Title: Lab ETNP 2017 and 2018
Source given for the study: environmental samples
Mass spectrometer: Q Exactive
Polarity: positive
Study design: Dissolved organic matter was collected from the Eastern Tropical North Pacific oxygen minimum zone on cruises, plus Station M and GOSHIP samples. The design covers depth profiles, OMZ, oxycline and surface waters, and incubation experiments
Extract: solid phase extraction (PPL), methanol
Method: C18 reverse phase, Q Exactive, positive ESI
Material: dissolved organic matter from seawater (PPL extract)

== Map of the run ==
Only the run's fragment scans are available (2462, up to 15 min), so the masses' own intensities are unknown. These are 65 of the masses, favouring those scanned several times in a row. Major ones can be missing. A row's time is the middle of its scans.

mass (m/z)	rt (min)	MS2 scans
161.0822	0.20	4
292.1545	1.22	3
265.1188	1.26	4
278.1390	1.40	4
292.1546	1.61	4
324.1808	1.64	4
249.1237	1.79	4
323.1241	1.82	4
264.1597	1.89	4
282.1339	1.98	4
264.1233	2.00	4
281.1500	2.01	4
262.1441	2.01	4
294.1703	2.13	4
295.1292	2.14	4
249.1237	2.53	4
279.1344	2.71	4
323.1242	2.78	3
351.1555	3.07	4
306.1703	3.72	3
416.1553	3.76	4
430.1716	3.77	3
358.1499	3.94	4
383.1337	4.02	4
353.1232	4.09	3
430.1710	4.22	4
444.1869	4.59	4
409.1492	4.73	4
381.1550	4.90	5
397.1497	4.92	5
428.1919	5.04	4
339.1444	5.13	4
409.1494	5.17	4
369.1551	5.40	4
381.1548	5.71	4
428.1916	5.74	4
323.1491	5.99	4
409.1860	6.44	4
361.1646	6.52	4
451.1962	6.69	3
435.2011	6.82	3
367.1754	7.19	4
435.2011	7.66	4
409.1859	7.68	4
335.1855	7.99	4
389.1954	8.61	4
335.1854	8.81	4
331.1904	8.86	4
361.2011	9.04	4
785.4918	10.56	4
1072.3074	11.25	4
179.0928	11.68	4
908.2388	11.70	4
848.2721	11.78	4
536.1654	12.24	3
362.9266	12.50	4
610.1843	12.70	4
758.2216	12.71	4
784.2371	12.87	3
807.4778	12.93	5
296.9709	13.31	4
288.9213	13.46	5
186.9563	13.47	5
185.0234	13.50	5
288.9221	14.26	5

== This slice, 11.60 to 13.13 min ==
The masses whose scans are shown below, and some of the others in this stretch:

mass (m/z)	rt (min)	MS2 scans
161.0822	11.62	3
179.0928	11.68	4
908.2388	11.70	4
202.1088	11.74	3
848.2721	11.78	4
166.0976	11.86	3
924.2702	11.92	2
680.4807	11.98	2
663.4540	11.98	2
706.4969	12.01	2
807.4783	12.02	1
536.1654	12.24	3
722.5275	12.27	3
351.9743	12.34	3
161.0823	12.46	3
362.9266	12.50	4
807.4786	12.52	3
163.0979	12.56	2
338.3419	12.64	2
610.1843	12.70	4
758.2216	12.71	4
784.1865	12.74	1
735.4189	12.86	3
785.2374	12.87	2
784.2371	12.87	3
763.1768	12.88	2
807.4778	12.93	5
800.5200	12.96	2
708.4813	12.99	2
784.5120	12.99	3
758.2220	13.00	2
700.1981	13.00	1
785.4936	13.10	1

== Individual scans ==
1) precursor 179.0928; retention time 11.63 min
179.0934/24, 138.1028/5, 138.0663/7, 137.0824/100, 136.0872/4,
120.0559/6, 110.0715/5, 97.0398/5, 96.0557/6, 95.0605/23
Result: Composition C8H11N4O+; not identified further. (p = 0.96).
Annotated peaks:
95.0605: C5H7N2+ loss of C3H4N2O
96.0557: C4H6N3+ loss of C4H5NO
97.0398: C4H5N2O+ loss of C4H6N2
110.0715: C5H8N3+ loss of C3H3NO
120.0559: C6H6N3+ loss of C2H5NO
136.0872: C7H10N3+ loss of HNCO
137.0824: C6H9N4+ loss of C2H2O
138.0663: C6H8N3O+ loss of C2H3N
179.0934: C8H11N4O+ precursor

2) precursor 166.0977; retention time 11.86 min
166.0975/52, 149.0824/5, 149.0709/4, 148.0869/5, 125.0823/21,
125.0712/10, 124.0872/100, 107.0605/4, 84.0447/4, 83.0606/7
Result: Likely formula C8H11N3O ([M+H]+, ion C8H12N3O+). (p = 0.89).
Structure candidates for C8H11N3O [M+H]+, most likely first:
9% N-(2,5-dimethylpyrimidin-4-yl)acetamide, CC(=O)Nc1nc(C)ncc1C (in silico)
4% CC(=O)Nc1cnc(C)nc1C (in silico)
4% CC(=O)Nc1nc(C)cnc1C (in silico)
83% none of these
Annotated peaks:
83.0606: C4H7N2+ loss of C4H5NO
124.0872: C6H10N3+ loss of C2H2O
125.0712: C6H9N2O+ loss of C2H3N
148.0869: C8H10N3+ loss of H2O
166.0975: C8H12N3O+ precursor

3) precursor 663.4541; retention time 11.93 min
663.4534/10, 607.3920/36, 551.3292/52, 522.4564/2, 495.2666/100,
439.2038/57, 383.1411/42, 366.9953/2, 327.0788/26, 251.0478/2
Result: C42H63O4P, seen as [M+H]+. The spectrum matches Tris(2,4-di-tert-butylphenyl)phosphate, CC(C)(C)c1ccc(OP(=O)(Oc2ccc(C(C)(C)C)cc2C(C)(C)C)Oc2ccc(C(C)(C)C)cc2C(C)(C)C)c(C(C)(C)C)c1 (MSI level 2). Belongs to Organic acids and derivatives > Organic phosphoric acids and derivatives.
Annotated peaks:
383.1411: C22H24O4P+
439.2038: C26H32O4P+
495.2666: C30H40O4P+
551.3292: C34H48O4P+
607.3920: C38H56O4P+ loss of C4H8
663.4534: C42H64O4P+ precursor

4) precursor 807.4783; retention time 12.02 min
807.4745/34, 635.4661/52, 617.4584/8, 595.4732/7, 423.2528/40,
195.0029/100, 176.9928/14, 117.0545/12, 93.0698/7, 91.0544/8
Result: Tentative composition C42H73NaO11P+.
Annotated peaks:
91.0544: C7H7+
93.0698: C7H9+
117.0545: C5H9O3+
176.9928: C3H7NaO5P+
195.0029: C3H9NaO6P+
423.2528: C27H35O4+
595.4732: C39H63O4+
617.4584: C41H61O4+
807.4745: C42H73NaO11P+ precursor

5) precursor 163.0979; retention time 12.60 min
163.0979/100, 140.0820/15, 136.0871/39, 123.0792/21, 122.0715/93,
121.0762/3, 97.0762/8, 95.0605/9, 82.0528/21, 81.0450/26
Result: Composition C8H11N4+; not identified further. (p = 1.00).
Annotated peaks:
81.0450: C4H5N2+ loss of C4H6N2
95.0605: C5H7N2+ loss of C3H4N2
97.0762: C5H9N2+ loss of C3H2N2
122.0715: C6H8N3+ loss of C2H3N
123.0792: C6H9N3+•
136.0871: C7H10N3+ loss of HCN
163.0979: C8H11N4+ precursor

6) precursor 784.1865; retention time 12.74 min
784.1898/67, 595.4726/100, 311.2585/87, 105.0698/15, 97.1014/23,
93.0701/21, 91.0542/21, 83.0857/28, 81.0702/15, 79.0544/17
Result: Small ions: 105.0698 C8H9+, 97.1014 C7H13+, 93.0701 C7H9+, 91.0542 C7H7+, 83.0857 C6H11+, 81.0702 C6H9+, 79.0544 C6H7+. Often a marker: 91.0542 (benzyl or tropylium); isomers are possible. Formula: undetermined. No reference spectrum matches.

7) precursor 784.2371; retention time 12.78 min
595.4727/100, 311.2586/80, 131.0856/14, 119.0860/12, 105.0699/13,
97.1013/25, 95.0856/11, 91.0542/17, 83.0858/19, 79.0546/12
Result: Small ions: 131.0856 C10H11+, 119.0860 C9H11+, 105.0699 C8H9+, 97.1013 C7H13+, 95.0856 C7H11+, 91.0542 C7H7+, 83.0858 C6H11+, 79.0546 C6H7+. Often a marker: 91.0542 (benzyl or tropylium); isomers are possible. Formula: undetermined. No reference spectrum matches.

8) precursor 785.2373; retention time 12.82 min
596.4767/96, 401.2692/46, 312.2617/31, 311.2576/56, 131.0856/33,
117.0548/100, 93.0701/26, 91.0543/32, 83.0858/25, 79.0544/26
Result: Small ions: 131.0856 C10H11+, 117.0548 C5H9O3+, 93.0701 C7H9+, 91.0543 C7H7+, 83.0858 C6H11+, 79.0544 C6H7+. Often a marker: 91.0543 (benzyl or tropylium); isomers are possible. Formula: undetermined. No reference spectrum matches.

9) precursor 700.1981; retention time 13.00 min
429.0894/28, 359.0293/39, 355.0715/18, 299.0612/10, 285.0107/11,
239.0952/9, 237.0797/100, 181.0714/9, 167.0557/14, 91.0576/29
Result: Likely siloxane background ion. (p = 0.95)

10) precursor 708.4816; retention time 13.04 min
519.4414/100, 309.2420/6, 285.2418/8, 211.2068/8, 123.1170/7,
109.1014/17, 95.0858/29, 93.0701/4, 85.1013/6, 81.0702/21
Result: PG 30:2, C36H67O10P, [M+NH4]+; phosphatidylglycerol (or its isomer BMP) by its class-specific fragments.
Annotated peaks:
81.0702: C6H9+
85.1013: C6H13+
93.0701: C7H9+
95.0858: C7H11+
109.1014: C8H13+
123.1170: C9H15+
211.2068: C14H27O+
309.2420: C19H33O3+
519.4414: C33H59O4+

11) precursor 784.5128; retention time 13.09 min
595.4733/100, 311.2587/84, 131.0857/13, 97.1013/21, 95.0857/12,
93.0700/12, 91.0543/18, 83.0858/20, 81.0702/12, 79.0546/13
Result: phosphatidylglycerol (or its isomer BMP); PG 36:6; C42H71O10P; [M+NH4]+.
Annotated peaks:
79.0546: C6H7+
81.0702: C6H9+
83.0858: C6H11+
91.0543: C7H7+
93.0700: C7H9+
95.0857: C7H11+
97.1013: C7H13+
131.0857: C10H11+
311.2587: C19H35O3+
595.4733: C39H63O4+

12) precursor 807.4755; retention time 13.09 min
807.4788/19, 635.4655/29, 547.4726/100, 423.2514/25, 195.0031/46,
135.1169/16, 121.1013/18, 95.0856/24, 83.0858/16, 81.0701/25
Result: Small ions: 135.1169 C10H15+, 121.1013 C9H13+, 95.0856 C7H11+, 83.0858 C6H11+, 81.0701 C6H9+. Formula: undetermined. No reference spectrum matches.

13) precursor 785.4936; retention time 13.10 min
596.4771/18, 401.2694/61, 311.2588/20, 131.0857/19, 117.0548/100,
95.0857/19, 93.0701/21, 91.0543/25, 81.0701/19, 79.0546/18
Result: Small ions: 131.0857 C10H11+, 117.0548 C5H9O3+, 95.0857 C7H11+, 93.0701 C7H9+, 91.0543 C7H7+, 81.0701 C6H9+, 79.0546 C6H7+. Often a marker: 91.0543 (benzyl or tropylium); isomers are possible. Formula: undetermined. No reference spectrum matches.

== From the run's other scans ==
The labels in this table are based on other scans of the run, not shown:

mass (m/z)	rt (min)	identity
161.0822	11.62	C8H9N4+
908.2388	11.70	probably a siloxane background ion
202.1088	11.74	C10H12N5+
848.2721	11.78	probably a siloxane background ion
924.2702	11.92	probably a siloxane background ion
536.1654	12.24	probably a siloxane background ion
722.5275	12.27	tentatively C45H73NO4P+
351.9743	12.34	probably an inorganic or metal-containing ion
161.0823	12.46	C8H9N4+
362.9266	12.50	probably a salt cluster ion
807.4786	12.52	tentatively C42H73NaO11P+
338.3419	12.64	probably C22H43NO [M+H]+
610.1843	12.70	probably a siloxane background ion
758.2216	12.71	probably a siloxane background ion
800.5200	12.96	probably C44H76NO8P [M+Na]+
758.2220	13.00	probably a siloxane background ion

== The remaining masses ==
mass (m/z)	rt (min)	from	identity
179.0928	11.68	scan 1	C8H11N4O+
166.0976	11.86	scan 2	probably C8H11N3O [M+H]+
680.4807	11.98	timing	probably [M+NH4]+ of the molecule that gives 663.4540 (putatively Tris(2,4-di-tert-butylphenyl)phosphate), usually a lab contaminant
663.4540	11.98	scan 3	putatively Tris(2,4-di-tert-butylphenyl)phosphate, C42H63O4P [M+H]+, usually a lab contaminant
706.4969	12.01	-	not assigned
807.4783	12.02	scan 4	tentatively C42H73NaO11P+
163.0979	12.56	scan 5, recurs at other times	C8H11N4+ (perhaps background, or a peak's tail)
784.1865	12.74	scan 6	not assigned
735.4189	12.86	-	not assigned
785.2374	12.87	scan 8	not assigned
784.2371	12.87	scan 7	not assigned
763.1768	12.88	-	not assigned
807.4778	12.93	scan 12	not assigned
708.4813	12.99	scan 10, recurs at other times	PG 30:2 or its isomer BMP, C36H67O10P [M+NH4]+ (perhaps background, or a peak's tail)
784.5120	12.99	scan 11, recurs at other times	PG 36:6 or its isomer BMP, C42H71O10P [M+NH4]+ (perhaps background, or a peak's tail)
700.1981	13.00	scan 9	probably a siloxane background ion
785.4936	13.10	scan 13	not assigned

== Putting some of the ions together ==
- At 11.98 min, 2 masses probably come from one molecule, putatively Tris(2,4-di-tert-butylphenyl)phosphate (C42H63O4P), usually a lab contaminant: 663.4540 [M+H]+ and 680.4807 [M+NH4]+.